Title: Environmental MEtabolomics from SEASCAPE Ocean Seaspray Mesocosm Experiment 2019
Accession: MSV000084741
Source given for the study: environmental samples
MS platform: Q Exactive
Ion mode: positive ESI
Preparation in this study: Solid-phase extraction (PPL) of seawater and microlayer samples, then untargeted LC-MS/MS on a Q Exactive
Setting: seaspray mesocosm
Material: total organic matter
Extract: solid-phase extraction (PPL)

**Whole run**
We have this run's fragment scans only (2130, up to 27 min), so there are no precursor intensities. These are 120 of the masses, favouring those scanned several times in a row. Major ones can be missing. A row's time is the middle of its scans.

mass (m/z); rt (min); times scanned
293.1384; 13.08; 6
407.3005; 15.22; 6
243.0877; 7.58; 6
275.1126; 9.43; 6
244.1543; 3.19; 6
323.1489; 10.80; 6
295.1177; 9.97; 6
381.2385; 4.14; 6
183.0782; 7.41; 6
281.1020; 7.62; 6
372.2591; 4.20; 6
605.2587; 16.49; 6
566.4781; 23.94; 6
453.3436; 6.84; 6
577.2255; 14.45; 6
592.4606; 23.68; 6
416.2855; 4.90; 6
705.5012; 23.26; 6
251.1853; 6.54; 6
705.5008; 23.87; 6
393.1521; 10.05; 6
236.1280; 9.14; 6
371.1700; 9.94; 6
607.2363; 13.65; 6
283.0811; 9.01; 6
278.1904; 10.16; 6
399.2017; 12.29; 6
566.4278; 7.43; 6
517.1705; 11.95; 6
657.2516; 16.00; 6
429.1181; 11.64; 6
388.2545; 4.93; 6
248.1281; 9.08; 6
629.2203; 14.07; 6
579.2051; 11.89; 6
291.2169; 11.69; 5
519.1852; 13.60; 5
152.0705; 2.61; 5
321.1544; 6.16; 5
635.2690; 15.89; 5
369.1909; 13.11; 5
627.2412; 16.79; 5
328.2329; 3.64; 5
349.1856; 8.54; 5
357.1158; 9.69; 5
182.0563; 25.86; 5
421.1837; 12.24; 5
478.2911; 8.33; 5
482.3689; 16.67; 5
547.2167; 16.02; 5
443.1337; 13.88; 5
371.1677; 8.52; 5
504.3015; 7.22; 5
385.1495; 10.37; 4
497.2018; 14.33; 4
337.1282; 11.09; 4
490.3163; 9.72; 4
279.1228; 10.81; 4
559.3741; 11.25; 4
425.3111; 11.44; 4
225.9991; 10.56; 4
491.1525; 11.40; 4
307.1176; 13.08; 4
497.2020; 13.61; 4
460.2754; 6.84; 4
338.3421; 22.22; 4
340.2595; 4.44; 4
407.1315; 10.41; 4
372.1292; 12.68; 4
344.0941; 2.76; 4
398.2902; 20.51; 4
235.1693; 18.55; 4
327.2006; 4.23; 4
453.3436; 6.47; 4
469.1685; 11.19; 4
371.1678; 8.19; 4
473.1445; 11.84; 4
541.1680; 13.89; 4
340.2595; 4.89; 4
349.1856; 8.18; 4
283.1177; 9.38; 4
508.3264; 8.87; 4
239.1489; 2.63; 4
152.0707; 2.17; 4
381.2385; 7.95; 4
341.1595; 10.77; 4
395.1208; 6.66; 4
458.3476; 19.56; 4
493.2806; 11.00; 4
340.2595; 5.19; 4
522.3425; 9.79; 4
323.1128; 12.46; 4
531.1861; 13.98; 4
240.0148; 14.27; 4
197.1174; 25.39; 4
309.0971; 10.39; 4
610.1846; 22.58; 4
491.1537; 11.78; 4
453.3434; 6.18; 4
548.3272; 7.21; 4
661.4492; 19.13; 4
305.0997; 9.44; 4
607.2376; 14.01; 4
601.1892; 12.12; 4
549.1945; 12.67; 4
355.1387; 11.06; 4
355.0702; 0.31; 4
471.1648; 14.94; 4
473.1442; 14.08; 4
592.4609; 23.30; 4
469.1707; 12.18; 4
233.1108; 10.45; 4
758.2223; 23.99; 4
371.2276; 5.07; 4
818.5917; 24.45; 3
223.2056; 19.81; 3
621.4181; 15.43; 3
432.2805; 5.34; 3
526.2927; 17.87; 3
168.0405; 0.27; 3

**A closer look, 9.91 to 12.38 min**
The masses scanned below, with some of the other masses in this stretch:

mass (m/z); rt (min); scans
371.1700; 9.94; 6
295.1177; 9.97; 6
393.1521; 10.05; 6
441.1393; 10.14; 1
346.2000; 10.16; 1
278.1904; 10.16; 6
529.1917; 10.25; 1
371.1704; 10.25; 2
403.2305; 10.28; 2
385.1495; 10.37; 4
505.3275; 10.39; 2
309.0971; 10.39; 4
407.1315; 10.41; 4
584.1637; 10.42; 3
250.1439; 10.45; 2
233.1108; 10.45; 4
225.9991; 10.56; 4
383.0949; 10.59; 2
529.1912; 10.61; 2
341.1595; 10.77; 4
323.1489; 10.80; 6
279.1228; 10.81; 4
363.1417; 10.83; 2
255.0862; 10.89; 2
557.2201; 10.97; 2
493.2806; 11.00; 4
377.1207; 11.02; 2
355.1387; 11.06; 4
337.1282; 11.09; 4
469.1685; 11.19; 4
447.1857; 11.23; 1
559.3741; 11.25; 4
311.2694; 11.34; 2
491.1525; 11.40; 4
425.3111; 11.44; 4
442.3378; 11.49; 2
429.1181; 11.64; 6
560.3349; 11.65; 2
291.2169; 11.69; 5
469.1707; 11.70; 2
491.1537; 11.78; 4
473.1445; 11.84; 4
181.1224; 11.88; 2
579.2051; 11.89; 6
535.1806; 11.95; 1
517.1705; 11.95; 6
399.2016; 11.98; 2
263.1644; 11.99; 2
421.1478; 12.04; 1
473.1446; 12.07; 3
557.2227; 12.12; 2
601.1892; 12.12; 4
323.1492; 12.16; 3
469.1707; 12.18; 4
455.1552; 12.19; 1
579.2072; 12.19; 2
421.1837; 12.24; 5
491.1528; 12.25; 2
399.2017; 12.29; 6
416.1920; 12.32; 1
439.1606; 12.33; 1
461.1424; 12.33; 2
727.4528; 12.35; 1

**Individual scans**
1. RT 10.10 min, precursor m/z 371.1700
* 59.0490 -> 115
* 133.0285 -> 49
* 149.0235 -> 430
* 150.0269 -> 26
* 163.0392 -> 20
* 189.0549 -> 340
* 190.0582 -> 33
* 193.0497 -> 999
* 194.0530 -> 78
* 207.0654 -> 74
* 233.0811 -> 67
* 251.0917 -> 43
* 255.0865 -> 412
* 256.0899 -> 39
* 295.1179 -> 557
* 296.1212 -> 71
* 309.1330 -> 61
Ion C18H27O8+, likely [M+H]+ of C18H26O8; structure open. (p = 0.97).
Annotated peaks:
309.1330: C16H21O6+
295.1179: C15H19O6+
255.0865: C12H15O6+
251.0917: C13H15O5+
207.0654: C11H11O4+
193.0497: C10H9O4+
189.0549: C11H9O3+
149.0235: C8H5O3+
133.0285: C8H5O2+
59.0490: C3H7O+

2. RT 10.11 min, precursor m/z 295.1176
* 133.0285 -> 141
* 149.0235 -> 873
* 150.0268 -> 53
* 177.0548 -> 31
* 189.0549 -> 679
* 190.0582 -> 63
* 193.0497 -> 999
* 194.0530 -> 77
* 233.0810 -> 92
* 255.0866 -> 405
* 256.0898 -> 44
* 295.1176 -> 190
The ion is C15H19O6+. (p = 0.99).
Annotated peaks:
295.1176: C15H19O6+ (precursor)
255.0866: C12H15O6+
233.0810: C13H13O4+
193.0497: C10H9O4+
189.0549: C11H9O3+
149.0235: C8H5O3+
133.0285: C8H5O2+

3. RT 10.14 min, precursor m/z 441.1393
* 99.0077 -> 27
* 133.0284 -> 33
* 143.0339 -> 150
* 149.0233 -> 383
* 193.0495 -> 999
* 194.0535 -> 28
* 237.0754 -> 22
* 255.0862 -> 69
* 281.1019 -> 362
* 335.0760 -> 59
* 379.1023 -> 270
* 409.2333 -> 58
The ion is C20H25O11+. (p = 0.97).
Annotated peaks:
379.1023: C18H19O9+
335.0760: C16H15O8+
281.1019: C14H17O6+
255.0862: C12H15O6+
193.0495: C10H9O4+
149.0233: C8H5O3+
143.0339: C6H7O4+

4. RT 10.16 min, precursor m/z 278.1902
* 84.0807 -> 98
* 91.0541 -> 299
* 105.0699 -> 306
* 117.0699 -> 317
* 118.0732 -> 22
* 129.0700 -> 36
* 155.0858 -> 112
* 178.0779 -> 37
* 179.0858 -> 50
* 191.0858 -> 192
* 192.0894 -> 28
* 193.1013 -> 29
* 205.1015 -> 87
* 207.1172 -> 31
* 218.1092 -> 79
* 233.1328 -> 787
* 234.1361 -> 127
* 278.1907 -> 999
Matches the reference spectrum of Amitriptyline. Formula C20H23N, ion [M+H]+, structure CN(C)CCC=C1c2ccccc2CCc2ccccc21.
Annotated peaks:
278.1907: C20H24N+ (precursor)
233.1328: C18H17+
218.1092: C17H14+•
207.1172: C16H15+ from *C=C1c2ccccc2CCc2ccccc21
205.1015: C16H13+ from *C=C1c2ccccc2CCc2ccccc21
193.1013: C15H13+
191.0858: C15H11+
179.0858: C14H11+
155.0858: C12H11+
129.0700: C10H9+
117.0699: C9H9+
105.0699: C8H9+
91.0541: C7H7+ benzyl/tropylium
84.0807: C5H10N+

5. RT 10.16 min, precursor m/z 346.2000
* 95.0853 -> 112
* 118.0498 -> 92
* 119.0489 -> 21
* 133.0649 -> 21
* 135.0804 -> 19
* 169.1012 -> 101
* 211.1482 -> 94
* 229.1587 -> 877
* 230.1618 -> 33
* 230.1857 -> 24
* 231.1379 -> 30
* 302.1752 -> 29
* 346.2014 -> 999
The ion is C20H28NO4+. (p = 1.00).
Annotated peaks:
346.2014: C20H28NO4+ (precursor)
229.1587: C16H21O+
211.1482: C16H19+
169.1012: C13H13+
118.0498: C4H8NO3+
95.0853: C7H11+

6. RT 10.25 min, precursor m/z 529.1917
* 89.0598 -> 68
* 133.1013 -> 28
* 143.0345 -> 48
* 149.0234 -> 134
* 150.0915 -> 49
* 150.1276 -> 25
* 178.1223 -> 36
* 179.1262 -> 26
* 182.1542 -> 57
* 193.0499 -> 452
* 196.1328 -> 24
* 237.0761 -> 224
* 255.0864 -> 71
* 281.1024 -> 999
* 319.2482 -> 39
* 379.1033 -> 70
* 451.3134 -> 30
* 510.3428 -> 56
Ion C24H33O13+, likely [M+H]+ of C24H32O13; structure open. (p = 0.75).
Annotated peaks:
379.1033: C18H19O9+
281.1024: C14H17O6+
255.0864: C12H15O6+
237.0761: C12H13O5+
193.0499: C10H9O4+
149.0234: C8H5O3+
143.0345: C6H7O4+
89.0598: C4H9O2+

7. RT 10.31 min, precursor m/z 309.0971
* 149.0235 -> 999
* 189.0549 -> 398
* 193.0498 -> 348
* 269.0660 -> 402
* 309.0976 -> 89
The ion is C15H17O7+. (p = 0.99).
Annotated peaks:
309.0976: C15H17O7+ (precursor)
269.0660: C12H13O7+
193.0498: C10H9O4+
189.0549: C11H9O3+
149.0235: C8H5O3+

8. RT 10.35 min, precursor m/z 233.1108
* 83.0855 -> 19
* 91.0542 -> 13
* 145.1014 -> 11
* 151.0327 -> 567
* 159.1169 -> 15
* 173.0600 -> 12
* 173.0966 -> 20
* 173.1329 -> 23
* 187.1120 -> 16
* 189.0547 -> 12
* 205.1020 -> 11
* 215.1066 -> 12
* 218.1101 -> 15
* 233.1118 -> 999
Ion C13H17N2S+, likely [M+H]+ of C13H16N2S; structure open. (p = 0.94).
Possible structures for C13H16N2S [M+H]+ (probability):
N-Cyclohexyl-1,3-benzothiazol-2-amine, c1ccc2sc(NC3CCCCC3)nc2c1: 0.32
other: 0.68
Annotated peaks:
233.1118: C13H17N2S+ (precursor)
173.1329: C13H17+
151.0327: C7H7N2S+

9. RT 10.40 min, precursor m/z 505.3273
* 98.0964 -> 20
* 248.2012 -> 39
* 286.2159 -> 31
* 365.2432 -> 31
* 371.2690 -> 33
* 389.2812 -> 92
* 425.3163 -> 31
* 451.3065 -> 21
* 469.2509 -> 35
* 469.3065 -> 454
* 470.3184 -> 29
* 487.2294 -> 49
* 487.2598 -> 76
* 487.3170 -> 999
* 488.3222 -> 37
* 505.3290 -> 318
The ion is C28H45N2O6+. (p = 0.97).
Annotated peaks:
505.3290: C28H45N2O6+ (precursor)
487.3170: C28H43N2O5+
469.3065: C28H41N2O4+
389.2812: C23H37N2O3+

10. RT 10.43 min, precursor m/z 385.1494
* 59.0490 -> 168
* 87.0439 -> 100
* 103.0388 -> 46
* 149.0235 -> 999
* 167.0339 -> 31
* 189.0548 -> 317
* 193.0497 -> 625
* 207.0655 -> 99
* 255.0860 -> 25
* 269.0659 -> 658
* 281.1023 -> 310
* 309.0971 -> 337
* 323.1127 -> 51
Ion C18H25O9+, likely [M+H]+ of C18H24O9; structure open. (p = 0.93). Likely class: Benzene and substituted derivatives.
Annotated peaks:
323.1127: C16H19O7+
309.0971: C15H17O7+
281.1023: C14H17O6+
269.0659: C12H13O7+
207.0655: C11H11O4+
193.0497: C10H9O4+
189.0548: C11H9O3+
149.0235: C8H5O3+
103.0388: C4H7O3+
87.0439: C4H7O2+
59.0490: C3H7O+

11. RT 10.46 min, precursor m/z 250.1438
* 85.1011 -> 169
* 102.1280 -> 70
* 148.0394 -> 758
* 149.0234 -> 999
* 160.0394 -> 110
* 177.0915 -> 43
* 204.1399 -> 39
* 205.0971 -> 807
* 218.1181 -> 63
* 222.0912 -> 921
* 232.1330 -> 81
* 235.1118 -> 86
The ion is C14H20NO3+. (p = 1.00).
Annotated peaks:
232.1330: C14H18NO2+
218.1181: C13H16NO2+
177.0915: C11H13O2+
149.0234: C8H5O3+
148.0394: C8H6NO2+
102.1280: C6H16N+
85.1011: C6H13+

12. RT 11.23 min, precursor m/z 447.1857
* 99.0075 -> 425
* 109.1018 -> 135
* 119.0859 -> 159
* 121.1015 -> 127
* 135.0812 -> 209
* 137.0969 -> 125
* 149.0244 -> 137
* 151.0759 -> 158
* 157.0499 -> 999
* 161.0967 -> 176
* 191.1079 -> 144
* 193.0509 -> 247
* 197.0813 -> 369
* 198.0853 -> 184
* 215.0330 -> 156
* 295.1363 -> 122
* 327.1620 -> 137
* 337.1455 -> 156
Ion formula probably C20H31O11+. (p = 0.59).
Annotated peaks:
215.0330: C12H7O4+
197.0813: C10H13O4+
161.0967: C11H13O+
157.0499: C7H9O4+
151.0759: C9H11O2+
137.0969: C9H13O+
135.0812: C9H11O+
121.1015: C9H13+
119.0859: C9H11+
109.1018: C8H13+
99.0075: C4H3O3+

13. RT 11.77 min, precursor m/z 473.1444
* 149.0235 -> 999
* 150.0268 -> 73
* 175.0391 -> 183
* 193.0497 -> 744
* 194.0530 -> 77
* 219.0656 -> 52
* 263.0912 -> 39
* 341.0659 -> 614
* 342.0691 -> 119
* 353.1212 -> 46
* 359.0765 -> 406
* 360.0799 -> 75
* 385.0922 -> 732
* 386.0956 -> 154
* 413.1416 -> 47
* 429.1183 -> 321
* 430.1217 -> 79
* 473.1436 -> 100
Tentatively O=C1OCCOCCOC(=O)c2cccc(c2)C(=O)OCCOCCOC(=O)c2cccc1c2 or a related isomer (C24H24O10, [M+H]+). (p = 0.52).
Annotated peaks:
473.1436: C24H25O10+ (precursor)
429.1183: C22H21O9+
385.0922: C20H17O8+
359.0765: C18H15O8+
341.0659: C18H13O7+
219.0656: C12H11O4+
193.0497: C10H9O4+
175.0391: C10H7O3+
149.0235: C8H5O3+

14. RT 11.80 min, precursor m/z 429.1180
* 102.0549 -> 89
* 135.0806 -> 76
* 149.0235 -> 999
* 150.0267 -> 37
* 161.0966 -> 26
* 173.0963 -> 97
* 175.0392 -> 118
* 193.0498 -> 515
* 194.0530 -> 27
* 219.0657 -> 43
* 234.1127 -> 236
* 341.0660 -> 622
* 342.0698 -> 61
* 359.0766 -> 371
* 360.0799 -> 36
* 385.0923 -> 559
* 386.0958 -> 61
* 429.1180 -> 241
Ion C22H21O9+, likely [M+H]+ of C22H20O9; structure open. (p = 0.85).
Possible structures for C22H20O9 [M+H]+ (probability):
O=C1OCCOCCOC(=O)c2cccc(c2)C(=O)OCCOC(=O)c2cccc1c2: 0.27
O=C1OCCOCCOC(=O)c2ccc(cc2)C(=O)OCCOC(=O)c2ccc1cc2: 0.27
other: 0.46
Annotated peaks:
429.1180: C22H21O9+ (precursor)
385.0923: C20H17O8+
359.0766: C18H15O8+
341.0660: C18H13O7+
219.0657: C12H11O4+
193.0498: C10H9O4+
175.0392: C10H7O3+
173.0963: C12H13O+
149.0235: C8H5O3+
135.0806: C9H11O+

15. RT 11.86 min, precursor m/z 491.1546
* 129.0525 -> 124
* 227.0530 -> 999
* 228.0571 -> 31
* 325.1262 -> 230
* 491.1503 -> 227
The ion is C24H27O11+. A better scan would help confirm this.

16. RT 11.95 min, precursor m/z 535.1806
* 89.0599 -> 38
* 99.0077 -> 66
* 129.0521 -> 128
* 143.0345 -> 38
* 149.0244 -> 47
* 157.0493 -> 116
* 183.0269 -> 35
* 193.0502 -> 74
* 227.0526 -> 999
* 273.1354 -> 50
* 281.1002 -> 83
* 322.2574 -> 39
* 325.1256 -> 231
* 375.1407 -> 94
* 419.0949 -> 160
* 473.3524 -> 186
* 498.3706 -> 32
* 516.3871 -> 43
Ion formula probably C24H32NaO12+. (p = 0.53).
Annotated peaks:
419.0949: C18H20NaO10+
375.1407: C18H24NaO7+
325.1256: C14H22NaO7+
281.1002: C12H18NaO6+
227.0526: C8H12NaO6+
193.0502: C10H9O4+
157.0493: C7H9O4+
129.0521: C4H10NaO3+
99.0077: C4H3O3+

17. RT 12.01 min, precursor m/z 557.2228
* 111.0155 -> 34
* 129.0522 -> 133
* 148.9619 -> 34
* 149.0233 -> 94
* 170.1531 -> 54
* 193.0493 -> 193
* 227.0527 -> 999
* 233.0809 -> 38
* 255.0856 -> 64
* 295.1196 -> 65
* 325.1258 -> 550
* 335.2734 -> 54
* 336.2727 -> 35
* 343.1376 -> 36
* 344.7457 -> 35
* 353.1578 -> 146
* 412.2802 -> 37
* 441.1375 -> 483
Ion formula probably C26H37O13+. Another ion of the same compound would help confirm this.

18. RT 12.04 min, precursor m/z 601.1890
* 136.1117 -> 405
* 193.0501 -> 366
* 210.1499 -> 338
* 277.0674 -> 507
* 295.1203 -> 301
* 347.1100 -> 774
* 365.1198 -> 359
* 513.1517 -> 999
The ion is C28H34NaO13+. A better scan would help confirm this.

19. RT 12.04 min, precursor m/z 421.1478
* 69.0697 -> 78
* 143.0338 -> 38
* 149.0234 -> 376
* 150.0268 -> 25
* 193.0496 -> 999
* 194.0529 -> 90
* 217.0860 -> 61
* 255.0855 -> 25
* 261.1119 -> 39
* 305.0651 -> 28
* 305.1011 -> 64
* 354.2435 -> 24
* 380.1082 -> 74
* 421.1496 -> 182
Ion formula probably C21H25O9+. (p = 0.67).
Annotated peaks:
421.1496: C21H25O9+ (precursor)
305.1011: C16H17O6+
217.0860: C13H13O3+
193.0496: C10H9O4+
149.0234: C8H5O3+
69.0697: C5H9+

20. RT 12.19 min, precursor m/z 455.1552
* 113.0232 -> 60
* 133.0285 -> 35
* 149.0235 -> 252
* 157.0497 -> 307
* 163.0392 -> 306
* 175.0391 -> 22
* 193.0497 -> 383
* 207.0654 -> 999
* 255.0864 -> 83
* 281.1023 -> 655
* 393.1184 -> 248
Ion formula probably C21H27O11+. (p = 0.77).
Annotated peaks:
393.1184: C19H21O9+
281.1023: C14H17O6+
255.0864: C12H15O6+
207.0654: C11H11O4+
193.0497: C10H9O4+
163.0392: C9H7O3+
157.0497: C7H9O4+
149.0235: C8H5O3+
113.0232: C5H5O3+

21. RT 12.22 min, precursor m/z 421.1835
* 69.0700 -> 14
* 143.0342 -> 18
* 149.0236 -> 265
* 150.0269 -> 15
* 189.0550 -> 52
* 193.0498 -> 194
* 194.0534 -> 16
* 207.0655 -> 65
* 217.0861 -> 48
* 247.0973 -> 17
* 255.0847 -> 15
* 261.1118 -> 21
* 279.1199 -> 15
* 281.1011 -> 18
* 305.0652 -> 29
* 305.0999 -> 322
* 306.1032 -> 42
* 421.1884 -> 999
By mass alone: 143.0342 C6H7O4+.

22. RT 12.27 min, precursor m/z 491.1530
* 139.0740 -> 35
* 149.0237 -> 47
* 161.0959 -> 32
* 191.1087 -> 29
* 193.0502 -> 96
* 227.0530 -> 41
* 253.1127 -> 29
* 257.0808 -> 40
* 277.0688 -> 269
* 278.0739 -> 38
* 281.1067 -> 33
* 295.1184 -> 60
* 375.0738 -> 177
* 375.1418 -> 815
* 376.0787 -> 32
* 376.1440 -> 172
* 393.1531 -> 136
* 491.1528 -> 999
Ion C22H28NaO11+, likely [M+Na]+ of C22H28O11; structure open. (p = 0.81).
Annotated peaks:
491.1528: C22H28NaO11+ (precursor)
375.1418: C18H24NaO7+
295.1184: C15H19O6+
277.0688: C12H14NaO6+
257.0808: C15H13O4+
227.0530: C8H12NaO6+
193.0502: C10H9O4+
149.0237: C8H5O3+

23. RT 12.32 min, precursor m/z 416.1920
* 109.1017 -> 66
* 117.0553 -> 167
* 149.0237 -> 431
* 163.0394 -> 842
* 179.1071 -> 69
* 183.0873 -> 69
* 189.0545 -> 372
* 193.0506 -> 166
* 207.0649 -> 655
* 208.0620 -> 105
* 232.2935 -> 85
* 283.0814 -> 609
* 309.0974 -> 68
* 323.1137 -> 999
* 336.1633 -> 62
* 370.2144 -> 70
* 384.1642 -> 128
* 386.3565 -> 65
Ion C19H30NO9+, likely [M+NH4]+ of C19H26O9; structure open. (p = 0.89).
Annotated peaks:
384.1642: C18H26NO8+
283.0814: C13H15O7+
207.0649: C11H11O4+
189.0545: C11H9O3+
183.0873: C6H15O6+
179.1071: C11H15O2+
163.0394: C9H7O3+
149.0237: C8H5O3+
117.0553: C5H9O3+
109.1017: C8H13+

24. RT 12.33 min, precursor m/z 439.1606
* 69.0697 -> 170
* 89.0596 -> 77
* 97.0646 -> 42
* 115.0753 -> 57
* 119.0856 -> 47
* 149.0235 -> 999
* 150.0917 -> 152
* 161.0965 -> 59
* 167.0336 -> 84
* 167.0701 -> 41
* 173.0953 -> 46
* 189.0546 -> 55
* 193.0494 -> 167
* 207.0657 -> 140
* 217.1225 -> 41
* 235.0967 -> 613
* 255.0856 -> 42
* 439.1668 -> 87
Ion formula probably C21H27O10+. (p = 0.51).
Annotated peaks:
255.0856: C12H15O6+
235.0967: C13H15O4+
217.1225: C14H17O2+
207.0657: C11H11O4+
193.0494: C10H9O4+
189.0546: C11H9O3+
173.0953: C12H13O+
167.0701: C9H11O3+
167.0336: C8H7O4+
161.0965: C11H13O+
149.0235: C8H5O3+
119.0856: C9H11+
115.0753: C6H11O2+
97.0646: C6H9O+
89.0596: C4H9O2+
69.0697: C5H9+

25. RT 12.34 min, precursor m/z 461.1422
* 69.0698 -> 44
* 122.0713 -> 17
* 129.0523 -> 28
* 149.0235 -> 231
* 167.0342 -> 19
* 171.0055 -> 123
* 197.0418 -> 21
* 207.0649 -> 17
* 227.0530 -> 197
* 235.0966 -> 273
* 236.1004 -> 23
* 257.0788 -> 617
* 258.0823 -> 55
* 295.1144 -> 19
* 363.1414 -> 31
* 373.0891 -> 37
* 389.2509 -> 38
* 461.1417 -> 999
Ion C21H26NaO10+, likely [M+Na]+ of C21H26O10; structure open. (p = 0.86).
Annotated peaks:
461.1417: C21H26NaO10+ (precursor)
373.0891: C17H18NaO8+
363.1414: C17H24NaO7+
257.0788: C13H14NaO4+
235.0966: C13H15O4+
227.0530: C8H12NaO6+
149.0235: C8H5O3+
129.0523: C4H10NaO3+
69.0698: C5H9+

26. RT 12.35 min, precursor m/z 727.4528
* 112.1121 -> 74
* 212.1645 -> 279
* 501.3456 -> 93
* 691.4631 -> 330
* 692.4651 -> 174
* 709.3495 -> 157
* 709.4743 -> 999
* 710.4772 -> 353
Ion formula probably C41H63N2O9+. A better scan would help confirm this.

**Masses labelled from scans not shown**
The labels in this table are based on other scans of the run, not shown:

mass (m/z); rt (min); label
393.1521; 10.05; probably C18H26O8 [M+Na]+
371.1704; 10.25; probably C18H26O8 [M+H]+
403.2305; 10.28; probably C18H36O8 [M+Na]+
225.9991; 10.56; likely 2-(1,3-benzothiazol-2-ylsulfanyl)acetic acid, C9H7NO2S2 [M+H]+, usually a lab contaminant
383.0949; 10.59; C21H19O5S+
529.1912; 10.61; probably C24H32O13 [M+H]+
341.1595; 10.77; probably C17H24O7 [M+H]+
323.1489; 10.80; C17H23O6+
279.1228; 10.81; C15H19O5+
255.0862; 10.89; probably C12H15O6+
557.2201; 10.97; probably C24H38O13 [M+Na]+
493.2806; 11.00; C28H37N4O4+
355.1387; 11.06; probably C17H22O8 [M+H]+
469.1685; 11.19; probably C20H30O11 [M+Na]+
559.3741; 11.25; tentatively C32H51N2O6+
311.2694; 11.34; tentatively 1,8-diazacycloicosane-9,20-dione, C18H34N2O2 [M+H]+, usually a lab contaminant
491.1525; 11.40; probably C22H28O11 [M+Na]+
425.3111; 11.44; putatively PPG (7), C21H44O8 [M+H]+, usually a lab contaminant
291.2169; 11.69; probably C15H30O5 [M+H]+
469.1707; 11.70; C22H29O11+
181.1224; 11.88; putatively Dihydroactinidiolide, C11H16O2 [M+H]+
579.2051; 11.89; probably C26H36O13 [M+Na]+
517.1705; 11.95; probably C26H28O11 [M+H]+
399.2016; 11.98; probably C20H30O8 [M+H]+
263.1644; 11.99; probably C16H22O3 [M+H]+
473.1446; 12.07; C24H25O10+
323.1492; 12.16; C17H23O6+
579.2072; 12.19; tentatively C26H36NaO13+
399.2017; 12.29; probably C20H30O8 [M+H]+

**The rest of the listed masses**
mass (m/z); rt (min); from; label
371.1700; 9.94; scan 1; probably C18H26O8 [M+H]+
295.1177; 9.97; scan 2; C15H19O6+
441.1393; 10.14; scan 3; C20H25O11+
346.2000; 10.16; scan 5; C20H28NO4+
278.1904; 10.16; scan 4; putatively Amitriptyline, C20H23N [M+H]+
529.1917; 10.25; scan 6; probably C24H32O13 [M+H]+
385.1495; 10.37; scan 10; probably C18H24O9 [M+H]+
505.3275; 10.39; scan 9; C28H45N2O6+
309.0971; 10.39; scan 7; C15H17O7+
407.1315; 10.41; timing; probably [M+Na]+ of the molecule that gives 385.1495 (C18H24O9)
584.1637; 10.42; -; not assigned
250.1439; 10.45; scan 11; C14H20NO3+
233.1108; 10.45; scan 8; probably C13H16N2S [M+H]+
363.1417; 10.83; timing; probably [M+Na]+ of the molecule that gives 341.1595 (C17H24O7)
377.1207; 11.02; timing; probably [M+Na]+ of the molecule that gives 355.1387 (C17H22O8)
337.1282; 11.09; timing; probably [M+H-H2O]+ of the molecule that gives 355.1387 (C17H22O8)
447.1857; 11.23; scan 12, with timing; probably [M+H]+ of the molecule that gives 469.1685 (C20H30O11)
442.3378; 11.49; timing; probably [M+NH4]+ of the molecule that gives 425.3111 (putatively PPG (7)), usually a lab contaminant
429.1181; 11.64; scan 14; probably C22H20O9 [M+H]+
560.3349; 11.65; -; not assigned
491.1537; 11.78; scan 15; probably C24H27O11+
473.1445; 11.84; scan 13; tentatively O=C1OCCOCCOC(=O)c2cccc(c2)C(=O)OCCOCCOC(=O)c2cccc1c2 or an isomer, C24H24O10 [M+H]+, usually a lab contaminant
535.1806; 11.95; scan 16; tentatively C24H32NaO12+
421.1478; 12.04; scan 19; tentatively C21H25O9+
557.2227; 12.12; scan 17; tentatively C26H37O13+
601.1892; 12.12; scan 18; probably C28H34NaO13+
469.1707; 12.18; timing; probably [M+H]+ of the molecule that gives 491.1528 (C22H28O11)
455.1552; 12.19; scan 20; tentatively C21H27O11+
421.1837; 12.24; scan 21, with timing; probably [M+Na]+ of the molecule that gives 399.2017 (C20H30O8)
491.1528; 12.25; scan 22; probably C22H28O11 [M+Na]+
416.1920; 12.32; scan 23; probably C19H26O9 [M+NH4]+
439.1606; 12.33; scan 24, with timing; probably [M+H]+ of the molecule that gives 461.1424 (C21H26O10)
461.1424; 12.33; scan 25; probably C21H26O10 [M+Na]+
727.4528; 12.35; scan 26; tentatively C41H63N2O9+

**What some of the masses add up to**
- At 10.37 min, 2 masses probably come from one molecule, C18H24O9: 385.1495 [M+H]+ and 407.1315 [M+Na]+.
- At 10.77 min, 2 masses probably come from one molecule, C17H24O7: 341.1595 [M+H]+ and 363.1417 [M+Na]+.
- At 11.06 min, 3 masses probably come from one molecule, C17H22O8: 355.1387 [M+H]+, 377.1207 [M+Na]+ and 337.1282 [M+H-H2O]+.
- At 11.19 min, 2 masses probably come from one molecule, C20H30O11: 469.1685 [M+Na]+ and 447.1857 [M+H]+.
- At 11.44 min, 2 masses probably come from one molecule, putatively PPG (7) (C21H44O8), usually a lab contaminant: 425.3111 [M+H]+ and 442.3378 [M+NH4]+.
- At 12.25 min, 2 masses probably come from one molecule, C22H28O11: 491.1528 [M+Na]+ and 469.1707 [M+H]+.
- At 12.29 min, 2 masses probably come from one molecule, C20H30O8: 399.2017 [M+H]+ and 421.1837 [M+Na]+.
- At 12.33 min, 2 masses probably come from one molecule, C21H26O10: 461.1424 [M+Na]+ and 439.1606 [M+H]+.